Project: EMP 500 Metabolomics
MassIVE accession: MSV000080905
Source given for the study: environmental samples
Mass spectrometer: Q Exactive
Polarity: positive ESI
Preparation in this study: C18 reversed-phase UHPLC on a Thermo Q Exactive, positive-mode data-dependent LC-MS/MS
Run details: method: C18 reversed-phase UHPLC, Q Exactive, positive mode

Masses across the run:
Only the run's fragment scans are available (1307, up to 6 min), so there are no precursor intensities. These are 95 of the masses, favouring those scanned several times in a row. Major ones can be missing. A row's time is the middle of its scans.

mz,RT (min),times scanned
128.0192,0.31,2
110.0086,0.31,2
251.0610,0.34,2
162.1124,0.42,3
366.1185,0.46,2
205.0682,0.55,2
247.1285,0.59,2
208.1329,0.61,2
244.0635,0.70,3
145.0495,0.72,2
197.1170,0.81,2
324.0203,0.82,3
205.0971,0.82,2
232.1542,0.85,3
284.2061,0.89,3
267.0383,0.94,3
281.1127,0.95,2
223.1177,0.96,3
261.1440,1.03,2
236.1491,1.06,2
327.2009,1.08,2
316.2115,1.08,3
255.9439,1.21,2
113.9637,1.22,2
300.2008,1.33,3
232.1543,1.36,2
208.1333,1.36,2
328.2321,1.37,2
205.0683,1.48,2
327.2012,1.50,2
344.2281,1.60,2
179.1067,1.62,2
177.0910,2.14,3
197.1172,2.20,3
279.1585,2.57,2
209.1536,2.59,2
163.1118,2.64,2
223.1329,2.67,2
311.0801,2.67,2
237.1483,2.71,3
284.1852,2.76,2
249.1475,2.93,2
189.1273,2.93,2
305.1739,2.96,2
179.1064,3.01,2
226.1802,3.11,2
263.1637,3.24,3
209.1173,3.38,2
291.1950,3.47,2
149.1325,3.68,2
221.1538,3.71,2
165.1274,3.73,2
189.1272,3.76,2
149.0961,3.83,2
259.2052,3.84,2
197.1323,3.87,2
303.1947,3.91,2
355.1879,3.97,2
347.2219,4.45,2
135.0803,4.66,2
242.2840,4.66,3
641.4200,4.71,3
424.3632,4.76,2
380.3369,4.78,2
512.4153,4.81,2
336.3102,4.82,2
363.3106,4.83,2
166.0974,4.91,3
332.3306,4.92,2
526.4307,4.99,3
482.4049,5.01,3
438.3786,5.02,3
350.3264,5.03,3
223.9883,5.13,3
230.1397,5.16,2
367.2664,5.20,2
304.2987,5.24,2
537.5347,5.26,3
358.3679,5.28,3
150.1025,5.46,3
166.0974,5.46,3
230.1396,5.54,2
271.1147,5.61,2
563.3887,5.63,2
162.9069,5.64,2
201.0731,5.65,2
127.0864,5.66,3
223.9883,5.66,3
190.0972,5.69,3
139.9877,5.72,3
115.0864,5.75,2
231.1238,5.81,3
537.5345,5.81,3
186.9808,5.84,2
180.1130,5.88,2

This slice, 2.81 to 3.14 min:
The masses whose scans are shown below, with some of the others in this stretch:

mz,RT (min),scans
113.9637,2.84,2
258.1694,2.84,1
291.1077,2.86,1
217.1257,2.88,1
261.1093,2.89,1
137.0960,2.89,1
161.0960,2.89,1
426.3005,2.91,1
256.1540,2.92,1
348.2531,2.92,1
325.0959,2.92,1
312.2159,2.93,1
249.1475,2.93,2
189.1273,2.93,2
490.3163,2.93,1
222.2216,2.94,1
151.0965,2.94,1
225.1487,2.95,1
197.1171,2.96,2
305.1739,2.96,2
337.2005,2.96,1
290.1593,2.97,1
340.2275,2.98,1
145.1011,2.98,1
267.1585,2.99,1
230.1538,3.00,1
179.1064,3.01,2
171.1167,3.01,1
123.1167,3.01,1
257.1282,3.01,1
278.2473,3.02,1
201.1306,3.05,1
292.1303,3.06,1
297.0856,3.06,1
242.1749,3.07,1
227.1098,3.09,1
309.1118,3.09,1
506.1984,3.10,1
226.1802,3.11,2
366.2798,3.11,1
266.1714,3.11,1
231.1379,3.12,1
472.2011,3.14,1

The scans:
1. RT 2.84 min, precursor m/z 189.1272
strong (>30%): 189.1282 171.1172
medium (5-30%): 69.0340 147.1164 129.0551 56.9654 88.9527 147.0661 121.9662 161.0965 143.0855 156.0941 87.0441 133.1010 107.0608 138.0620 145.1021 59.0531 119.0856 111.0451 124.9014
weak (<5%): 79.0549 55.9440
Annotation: Ion formula C13H17O+; adduct and structure open.
Annotated peaks: 69.0340 C4H5O+ loss of C9H12; 79.0549 C6H7+ loss of C7H10O; 119.0856 C9H11+ loss of C4H6O; 133.1010 C10H13+ loss of C3H4O; 143.0855 C11H11+ loss of C2H6O; 145.1021 C11H13+ loss of C2H4O; 147.1164 C11H15+ loss of C2H2O; 156.0941 C12H12+•; 161.0965 C11H13O+ loss of C2H4; 171.1172 C13H15+ loss of H2O; 189.1282 precursor
Ranked candidates for C13H16O [M+H]+: CC1=CC2C=CCC2C2(C)CC(=O)C12 34%; 4,4-dimethyl-2-(3-methylbut-3-en-1-ynyl)cyclohex-2-en-1-one, C=C(C)C#CC1=CC(C)(C)CCC1=O 11%; 4-(2,3,4-trimethylphenyl)but-3-en-2-one, CC(=O)C=Cc1ccc(C)c(C)c1C 6%; other 49%

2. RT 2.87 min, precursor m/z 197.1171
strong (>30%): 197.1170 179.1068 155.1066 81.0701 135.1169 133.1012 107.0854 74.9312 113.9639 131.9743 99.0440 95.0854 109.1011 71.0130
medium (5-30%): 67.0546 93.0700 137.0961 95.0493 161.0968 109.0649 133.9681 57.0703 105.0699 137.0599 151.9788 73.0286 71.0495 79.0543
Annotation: Ion formula C11H17O3+; adduct and structure open.
Annotated peaks: 57.0703 C4H9+ loss of C7H8O3; 67.0546 C5H7+ loss of C6H10O3; 71.0130 C3H3O2+ loss of C8H14O; 71.0495 C4H7O+ loss of C7H10O2; 73.0286 C3H5O2+ loss of C8H12O; 79.0543 C6H7+ loss of C5H10O3; 81.0701 C6H9+ loss of C5H8O3; 93.0700 C7H9+ loss of C4H8O3; 95.0493 C6H7O+ loss of C5H10O2; 95.0854 C7H11+ loss of C4H6O3; 99.0440 C5H7O2+ loss of C6H10O; 105.0699 C8H9+ loss of C3H8O3; 107.0854 C8H11+ loss of C3H6O3; 109.0649 C7H9O+ loss of C4H8O2; 109.1011 C8H13+ loss of C3H4O3; 133.1012 C10H13+ loss of CH2O2 + H2O; 135.1169 C10H15+ loss of CH2O3; 137.0599 C8H9O2+ loss of C3H8O; 137.0961 C9H13O+ loss of C2H4O2; 155.1066 C9H15O2+ loss of C2H2O; 161.0968 C11H13O+ loss of 2 H2O; 179.1068 C11H15O2+ loss of H2O; 197.1170 precursor

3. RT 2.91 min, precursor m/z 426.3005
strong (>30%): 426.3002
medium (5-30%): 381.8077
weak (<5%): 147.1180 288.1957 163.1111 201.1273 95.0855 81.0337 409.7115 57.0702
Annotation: Fragments with one fitting formula: 95.0855 C7H11+, 81.0337 C5H5O+, 57.0702 C4H9+.

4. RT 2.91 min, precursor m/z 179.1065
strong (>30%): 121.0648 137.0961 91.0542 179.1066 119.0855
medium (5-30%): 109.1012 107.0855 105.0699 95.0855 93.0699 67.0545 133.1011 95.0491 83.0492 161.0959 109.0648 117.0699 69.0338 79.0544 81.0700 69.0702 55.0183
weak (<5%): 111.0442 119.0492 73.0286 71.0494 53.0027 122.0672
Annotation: Ion formula C11H15O2+; adduct and structure open.
Annotated peaks: 55.0183 C3H3O+ loss of C8H12O; 67.0545 C5H7+ loss of C6H8O2; 69.0338 C4H5O+ loss of C7H10O; 69.0702 C5H9+ loss of C6H6O2; 71.0494 C4H7O+ loss of C7H8O; 73.0286 C3H5O2+ loss of C8H10; 79.0544 C6H7+ loss of C5H8O2; 81.0700 C6H9+ loss of C5H6O2; 83.0492 C5H7O+ loss of C6H8O; 91.0542 C7H7+ loss of C4H8O2; 93.0699 C7H9+ loss of C4H6O2; 95.0491 C6H7O+ loss of C5H8O; 95.0855 C7H11+ loss of C4H4O2; 105.0699 C8H9+ loss of C3H6O2; 107.0855 C8H11+ loss of C3H4O2; 109.0648 C7H9O+ loss of C4H6O; 109.1012 C8H13+ loss of C3H2O2; 111.0442 C6H7O2+ loss of C5H8; 117.0699 C9H9+ loss of C2H6O2; 119.0492 C8H7O+ loss of C3H8O; 119.0855 C9H11+ loss of C2H4O2; 121.0648 C8H9O+ loss of C3H6O; 133.1011 C10H13+ loss of CH2O2; 137.0961 C9H13O+ loss of C2H2O; 161.0959 C11H13O+ loss of H2O; 179.1066 precursor

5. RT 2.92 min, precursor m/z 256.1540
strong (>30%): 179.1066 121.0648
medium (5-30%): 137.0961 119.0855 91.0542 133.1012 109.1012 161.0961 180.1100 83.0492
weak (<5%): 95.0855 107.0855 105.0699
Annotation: Likely formula C13H18O4 ([M+NH4]+, ion C13H22NO4+).
Annotated peaks: 83.0492 C5H7O+ loss of C8H15NO3; 91.0542 C7H7+ loss of C6H15NO4; 95.0855 C7H11+ loss of C6H11NO4; 107.0855 C8H11+ loss of C5H11NO4; 109.1012 C8H13+ loss of C5H9NO4; 119.0855 C9H11+ loss of C4H11NO4; 121.0648 C8H9O+ loss of C5H13NO3; 133.1012 C10H13+ loss of C3H9NO4; 137.0961 C9H13O+ loss of C4H9NO3; 161.0961 C11H13O+; 179.1066 C11H15O2+ loss of C2H7NO2

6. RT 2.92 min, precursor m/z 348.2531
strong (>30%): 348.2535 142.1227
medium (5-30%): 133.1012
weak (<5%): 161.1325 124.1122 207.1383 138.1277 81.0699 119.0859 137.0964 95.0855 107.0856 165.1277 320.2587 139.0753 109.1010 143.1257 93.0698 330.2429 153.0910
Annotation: Ion formula C21H34NO3+; adduct and structure open.
Annotated peaks: 81.0699 C6H9+; 95.0855 C7H11+; 107.0856 C8H11+; 119.0859 C9H11+; 124.1122 C8H14N+; 133.1012 C10H13+; 137.0964 C9H13O+; 138.1277 C9H16N+; 142.1227 C8H16NO+; 161.1325 C12H17+ loss of C9H17NO3; 165.1277 C11H17O+ loss of C10H17NO2; 207.1383 C13H19O2+ loss of C8H15NO; 320.2587 C20H34NO2+ loss of CO; 348.2535 precursor

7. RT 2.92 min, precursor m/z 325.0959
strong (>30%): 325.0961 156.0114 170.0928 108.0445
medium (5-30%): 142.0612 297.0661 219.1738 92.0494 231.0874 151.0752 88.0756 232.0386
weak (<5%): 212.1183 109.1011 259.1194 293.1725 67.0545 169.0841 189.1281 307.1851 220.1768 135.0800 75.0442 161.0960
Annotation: Likely formula C13H16N4O4S ([M+H]+, ion C13H17N4O4S+). Likely class: Benzene and substituted derivatives.
Annotated peaks: 88.0756 C4H10NO+; 92.0494 C6H6N+; 108.0445 C6H6NO+; 109.1011 C8H13+; 142.0612 C5H8N3O2+ loss of C8H9NO2S; 151.0752 C9H11O2+ loss of C4H6N4O2S; 156.0114 C6H6NO2S+ loss of C7H11N3O2; 170.0928 C7H12N3O2+ loss of C6H5NO2S; 231.0874 C11H11N4O2+ loss of C2H6O2S; 232.0386 C7H10N3O4S+ loss of C6H7N; 259.1194 C13H15N4O2+ loss of H2O2S; 297.0661 C11H13N4O4S+ loss of C2H4; 325.0961 precursor
Ranked candidates for C13H16N4O4S [M+H]+: CCOc1nc(NS(=O)(=O)c2ccc(N)cc2)cc(OC)n1 (in silico) 9%; CCOc1cc(NS(=O)(=O)c2ccc(N)cc2)nc(OC)n1 (in silico) 5%; CCOc1cc(OC)nc(NS(=O)(=O)c2ccc(N)cc2)n1 (in silico) 3%; other 83%

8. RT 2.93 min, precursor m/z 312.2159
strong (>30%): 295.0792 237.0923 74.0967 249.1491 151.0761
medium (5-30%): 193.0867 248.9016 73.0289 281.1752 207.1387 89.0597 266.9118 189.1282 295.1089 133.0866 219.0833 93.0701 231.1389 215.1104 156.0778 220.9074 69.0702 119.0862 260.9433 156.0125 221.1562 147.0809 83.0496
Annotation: Fragments with one fitting formula: 151.0761 C9H11O2+, 133.0866 C6H13O3+, 119.0862 C9H11+, 93.0701 C7H9+, 89.0597 C4H9O2+, 83.0496 C5H7O+, 74.0967 C4H12N+, 73.0289 C3H5O2+, 69.0702 C5H9+.

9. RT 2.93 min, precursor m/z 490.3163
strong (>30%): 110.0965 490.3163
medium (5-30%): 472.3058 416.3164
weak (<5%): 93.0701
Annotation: Ion formula C28H44NO6+; adduct and structure open.
Annotated peaks: 93.0701 C7H9+; 110.0965 C7H12N+; 416.3164 C26H42NO3+ loss of C2H2O3; 472.3058 C28H42NO5+ loss of H2O; 490.3163 precursor

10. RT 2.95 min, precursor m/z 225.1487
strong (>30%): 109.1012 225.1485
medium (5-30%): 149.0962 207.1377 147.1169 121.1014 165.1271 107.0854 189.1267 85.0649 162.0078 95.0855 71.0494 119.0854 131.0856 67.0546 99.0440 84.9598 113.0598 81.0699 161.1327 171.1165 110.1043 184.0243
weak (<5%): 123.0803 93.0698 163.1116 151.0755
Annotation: Likely formula C13H20O3 ([M+H]+, ion C13H21O3+).
Annotated peaks: 67.0546 C5H7+ loss of C8H14O3; 71.0494 C4H7O+ loss of C9H14O2; 81.0699 C6H9+ loss of C7H12O3; 85.0649 C5H9O+ loss of C8H12O2; 95.0855 C7H11+ loss of C6H10O3; 99.0440 C5H7O2+ loss of C8H14O; 107.0854 C8H11+ loss of C5H10O3; 109.1012 C8H13+ loss of C5H8O3; 113.0598 C6H9O2+ loss of C7H12O; 119.0854 C9H11+ loss of C4H10O3; 121.1014 C9H13+ loss of C4H8O3; 131.0856 C10H11+; 147.1169 C11H15+ loss of C2H6O3; 149.0962 C10H13O+ loss of C3H8O2; 161.1327 C12H17+ loss of CH2O2 + H2O; 165.1271 C11H17O+ loss of C2H4O2; 171.1165 C13H15+ loss of 3 H2O; 189.1267 C13H17O+ loss of 2 H2O; 207.1377 C13H19O2+ loss of H2O; 225.1485 precursor

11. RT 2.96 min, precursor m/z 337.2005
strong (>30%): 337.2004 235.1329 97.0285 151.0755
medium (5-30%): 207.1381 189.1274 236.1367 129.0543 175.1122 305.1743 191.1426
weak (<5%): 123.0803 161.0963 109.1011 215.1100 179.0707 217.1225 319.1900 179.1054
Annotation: Likely formula C19H28O5 ([M+H]+, ion C19H29O5+).
Annotated peaks: 97.0285 C5H5O2+; 109.1011 C8H13+; 123.0803 C8H11O+; 129.0543 C6H9O3+; 151.0755 C9H11O2+ loss of C10H18O3; 161.0963 C11H13O+ loss of C8H16O4; 175.1122 C12H15O+ loss of C7H14O4; 179.0707 C10H11O3+ loss of C9H18O2; 189.1274 C13H17O+ loss of C6H12O4; 191.1426 C13H19O+ loss of C6H10O4; 207.1381 C13H19O2+ loss of C6H10O3; 217.1225 C14H17O2+ loss of C5H12O3; 235.1329 C14H19O3+ loss of C5H10O2; 305.1743 C18H25O4+ loss of CH4O; 337.2004 precursor

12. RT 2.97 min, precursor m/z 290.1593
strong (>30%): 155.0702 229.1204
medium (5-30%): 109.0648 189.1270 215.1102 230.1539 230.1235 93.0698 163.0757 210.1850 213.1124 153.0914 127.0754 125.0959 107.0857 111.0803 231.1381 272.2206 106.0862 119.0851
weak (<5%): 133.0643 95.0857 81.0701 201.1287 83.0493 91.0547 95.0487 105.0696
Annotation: Tentative composition C13H24NO6+.
Annotated peaks: 81.0701 C6H9+; 83.0493 C5H7O+; 93.0698 C7H9+ loss of C6H15NO6; 95.0857 C7H11+ loss of C6H13NO6; 106.0862 C4H12NO2+ loss of C9H12O4; 107.0857 C8H11+ loss of C5H13NO6; 109.0648 C7H9O+ loss of C6H15NO5; 111.0803 C7H11O+ loss of C6H13NO5; 119.0851 C9H11+; 125.0959 C8H13O+ loss of C5H11NO5; 127.0754 C7H11O2+ loss of C6H13NO4; 133.0643 C9H9O+; 153.0914 C9H13O2+ loss of C4H11NO4; 155.0702 C8H11O3+ loss of C5H13NO3; 163.0757 C10H11O2+; 213.1124 C11H17O4+ loss of C2H7NO2

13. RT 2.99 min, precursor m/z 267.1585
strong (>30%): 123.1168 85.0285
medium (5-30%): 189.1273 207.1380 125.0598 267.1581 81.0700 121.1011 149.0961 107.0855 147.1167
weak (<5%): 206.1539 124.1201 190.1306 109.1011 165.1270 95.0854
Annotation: Ion formula C15H23O4+; adduct and structure open.
Annotated peaks: 81.0700 C6H9+ loss of C9H14O4; 85.0285 C4H5O2+ loss of C11H18O2; 107.0855 C8H11+ loss of C7H12O4; 121.1011 C9H13+ loss of C6H10O4; 123.1168 C9H15+ loss of C6H8O4; 125.0598 C7H9O2+ loss of C8H14O2; 147.1167 C11H15+ loss of C4H8O4; 149.0961 C10H13O+ loss of C5H10O3; 189.1273 C13H17O+ loss of C2H6O3; 207.1380 C13H19O2+ loss of C2H4O2; 267.1581 precursor

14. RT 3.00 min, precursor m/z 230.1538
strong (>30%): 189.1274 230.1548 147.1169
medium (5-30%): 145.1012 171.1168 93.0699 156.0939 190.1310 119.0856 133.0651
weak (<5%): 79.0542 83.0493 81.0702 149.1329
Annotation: Ion formula C15H20NO+; adduct and structure open.
Annotated peaks: 79.0542 C6H7+ loss of C9H13NO; 83.0493 C5H7O+ loss of C10H13N; 93.0699 C7H9+ loss of C8H11NO; 119.0856 C9H11+ loss of C6H9NO; 133.0651 C9H9O+ loss of C6H11N; 145.1012 C11H13+ loss of C4H7NO; 147.1169 C11H15+ loss of C4H5NO; 171.1168 C13H15+ loss of C2H5NO; 189.1274 C13H17O+ loss of C2H3N; 230.1548 precursor

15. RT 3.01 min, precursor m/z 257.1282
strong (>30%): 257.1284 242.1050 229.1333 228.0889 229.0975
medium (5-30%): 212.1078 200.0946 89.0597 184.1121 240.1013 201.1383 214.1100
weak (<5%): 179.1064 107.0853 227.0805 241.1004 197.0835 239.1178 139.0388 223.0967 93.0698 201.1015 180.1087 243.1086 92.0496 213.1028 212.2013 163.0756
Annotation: Ion formula C15H17N2O2+; adduct and structure open.
Annotated peaks: 93.0698 C7H9+ loss of C8H8N2O2; 107.0853 C8H11+ loss of C7H6N2O2; 179.1064 C11H15O2+ loss of C4H2N2; 184.1121 C13H14N+ loss of C2H3NO2; 200.0946 C12H12N2O+•; 201.1015 C12H13N2O+ loss of C3H4O; 201.1383 C13H17N2+ loss of C2O2; 212.1078 C14H14NO+ loss of CH3NO; 214.1100 C13H14N2O+•; 227.0805 C13H11N2O2+ loss of C2H6; 228.0889 C13H12N2O2+•; 229.0975 C13H13N2O2+ loss of C2H4; 229.1333 C14H17N2O+ loss of CO; 239.1178 C15H15N2O+ loss of H2O; 240.1013 C15H14NO2+ loss of NH3; 242.1050 C14H14N2O2+•; 257.1284 precursor

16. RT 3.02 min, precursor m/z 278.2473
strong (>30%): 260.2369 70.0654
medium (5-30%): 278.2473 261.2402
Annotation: Likely formula C18H31NO ([M+H]+, ion C18H32NO+).
Annotated peaks: 70.0654 C4H8N+; 260.2369 C18H30N+ loss of H2O; 278.2473 precursor
Ranked candidates for C18H31NO [M+H]+: Lepadin B, CCCCC=CC=CC1CCCC2NC(C)C(O)CC12 21%; CC(C=C1CN2CCCC2C(C)(O)C1)C1CCCCC1 7%; CCC=CC1C=CC2CCCC2C1CCC(O)C(C)N 7%; other 65%

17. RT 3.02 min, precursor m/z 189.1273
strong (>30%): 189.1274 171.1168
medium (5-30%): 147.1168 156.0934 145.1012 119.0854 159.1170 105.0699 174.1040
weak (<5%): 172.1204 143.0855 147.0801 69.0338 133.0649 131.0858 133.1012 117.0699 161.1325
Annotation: Elutes with scan 10, and the two masses fit one molecule, C13H20O3, as [M+H]+ there and [M+H-2H2O]+ here. That would make the ion C13H17O+.
Annotated peaks: 69.0338 C4H5O+ loss of C9H12; 105.0699 C8H9+ loss of C5H8O; 119.0854 C9H11+ loss of C4H6O; 131.0858 C10H11+ loss of C3H6O; 133.0649 C9H9O+ loss of C4H8; 143.0855 C11H11+ loss of C2H6O; 145.1012 C11H13+ loss of C2H4O; 147.0801 C10H11O+ loss of C3H6; 147.1168 C11H15+ loss of C2H2O; 156.0934 C12H12+•; 159.1170 C12H15+ loss of CH2O; 171.1168 C13H15+ loss of H2O; 174.1040 C12H14O+•; 189.1274 precursor

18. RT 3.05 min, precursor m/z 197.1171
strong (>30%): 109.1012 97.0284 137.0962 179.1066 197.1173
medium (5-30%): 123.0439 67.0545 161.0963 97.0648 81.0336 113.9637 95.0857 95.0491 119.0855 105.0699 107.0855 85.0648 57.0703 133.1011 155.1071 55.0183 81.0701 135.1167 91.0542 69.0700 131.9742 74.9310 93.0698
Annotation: Ion formula C11H17O3+; adduct and structure open.
Annotated peaks: 55.0183 C3H3O+ loss of C8H14O2; 57.0703 C4H9+ loss of C7H8O3; 67.0545 C5H7+ loss of C6H10O3; 69.0700 C5H9+ loss of C6H8O3; 81.0336 C5H5O+ loss of C6H12O2; 81.0701 C6H9+ loss of C5H8O3; 85.0648 C5H9O+ loss of C6H8O2; 91.0542 C7H7+ loss of C4H10O3; 93.0698 C7H9+ loss of C4H8O3; 95.0491 C6H7O+ loss of C5H10O2; 95.0857 C7H11+ loss of C4H6O3; 97.0284 C5H5O2+ loss of C6H12O; 97.0648 C6H9O+ loss of C5H8O2; 105.0699 C8H9+ loss of C3H8O3; 107.0855 C8H11+ loss of C3H6O3; 109.1012 C8H13+ loss of C3H4O3; 119.0855 C9H11+ loss of C2H6O3; 123.0439 C7H7O2+ loss of C4H10O; 133.1011 C10H13+ loss of CH2O2 + H2O; 135.1167 C10H15+ loss of CH2O3; 137.0962 C9H13O+ loss of C2H4O2; 155.1071 C9H15O2+ loss of C2H2O; 161.0963 C11H13O+ loss of 2 H2O; 179.1066 C11H15O2+ loss of H2O; 197.1173 precursor

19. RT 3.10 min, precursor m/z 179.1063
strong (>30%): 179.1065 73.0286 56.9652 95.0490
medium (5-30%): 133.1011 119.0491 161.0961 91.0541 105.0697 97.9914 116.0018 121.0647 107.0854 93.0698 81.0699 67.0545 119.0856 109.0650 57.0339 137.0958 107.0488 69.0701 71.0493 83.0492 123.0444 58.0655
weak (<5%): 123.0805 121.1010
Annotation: Ion formula C11H15O2+; adduct and structure open.
Annotated peaks: 57.0339 C3H5O+ loss of C8H10O; 67.0545 C5H7+ loss of C6H8O2; 69.0701 C5H9+ loss of C6H6O2; 71.0493 C4H7O+ loss of C7H8O; 73.0286 C3H5O2+ loss of C8H10; 81.0699 C6H9+ loss of C5H6O2; 83.0492 C5H7O+ loss of C6H8O; 91.0541 C7H7+ loss of C4H8O2; 93.0698 C7H9+ loss of C4H6O2; 95.0490 C6H7O+ loss of C5H8O; 105.0697 C8H9+ loss of C3H6O2; 107.0488 C7H7O+ loss of C4H8O; 107.0854 C8H11+ loss of C3H4O2; 109.0650 C7H9O+ loss of C4H6O; 119.0491 C8H7O+ loss of C3H8O; 119.0856 C9H11+ loss of C2H4O2; 121.0647 C8H9O+ loss of C3H6O; 121.1010 C9H13+ loss of C2H2O2; 123.0444 C7H7O2+ loss of C4H8; 123.0805 C8H11O+ loss of C3H4O; 133.1011 C10H13+ loss of CH2O2; 137.0958 C9H13O+ loss of C2H2O; 161.0961 C11H13O+ loss of H2O; 179.1065 precursor

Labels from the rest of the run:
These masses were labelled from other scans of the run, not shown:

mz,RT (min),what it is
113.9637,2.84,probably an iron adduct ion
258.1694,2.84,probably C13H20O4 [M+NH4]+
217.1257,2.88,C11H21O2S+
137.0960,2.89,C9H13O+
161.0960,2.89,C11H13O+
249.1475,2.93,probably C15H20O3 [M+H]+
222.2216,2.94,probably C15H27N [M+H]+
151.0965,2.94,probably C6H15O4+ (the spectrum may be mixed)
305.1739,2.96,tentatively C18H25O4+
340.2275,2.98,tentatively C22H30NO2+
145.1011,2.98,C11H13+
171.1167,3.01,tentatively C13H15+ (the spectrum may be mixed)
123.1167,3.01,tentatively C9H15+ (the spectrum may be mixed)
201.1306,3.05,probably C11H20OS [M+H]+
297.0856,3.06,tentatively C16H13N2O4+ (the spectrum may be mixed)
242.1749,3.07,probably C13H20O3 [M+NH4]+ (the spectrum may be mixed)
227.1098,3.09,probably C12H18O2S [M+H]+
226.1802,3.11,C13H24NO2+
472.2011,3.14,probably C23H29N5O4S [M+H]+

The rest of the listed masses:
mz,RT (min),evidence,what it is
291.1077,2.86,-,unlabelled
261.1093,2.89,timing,probably [M+Na]+ of the molecule that gives 256.1540 (C13H18O4)
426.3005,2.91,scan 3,unlabelled
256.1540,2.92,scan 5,probably C13H18O4 [M+NH4]+
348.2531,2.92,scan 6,C21H34NO3+
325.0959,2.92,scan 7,probably C13H16N4O4S [M+H]+
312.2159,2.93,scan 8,unlabelled
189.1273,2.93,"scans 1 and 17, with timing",probably [M+H-2H2O]+ of the molecule that gives 225.1487 (C13H20O3)
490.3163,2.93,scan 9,C28H44NO6+
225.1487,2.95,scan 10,probably C13H20O3 [M+H]+
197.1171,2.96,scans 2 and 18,C11H17O3+
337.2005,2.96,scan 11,probably C19H28O5 [M+H]+
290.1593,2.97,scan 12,tentatively C13H24NO6+
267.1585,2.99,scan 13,C15H23O4+
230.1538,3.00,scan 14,C15H20NO+
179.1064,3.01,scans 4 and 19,C11H15O2+
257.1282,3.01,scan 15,C15H17N2O2+
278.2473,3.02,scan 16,probably C18H31NO [M+H]+
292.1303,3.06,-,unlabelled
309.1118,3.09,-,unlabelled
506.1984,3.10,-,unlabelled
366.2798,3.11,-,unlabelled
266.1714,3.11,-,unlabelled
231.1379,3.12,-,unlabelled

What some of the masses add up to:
- At 2.92 min, 2 masses probably come from one molecule, C13H18O4: 256.1540 [M+NH4]+ and 261.1093 [M+Na]+.
- At 2.95 min, 2 masses probably come from one molecule, C13H20O3: 225.1487 [M+H]+ and 189.1273 [M+H-2H2O]+.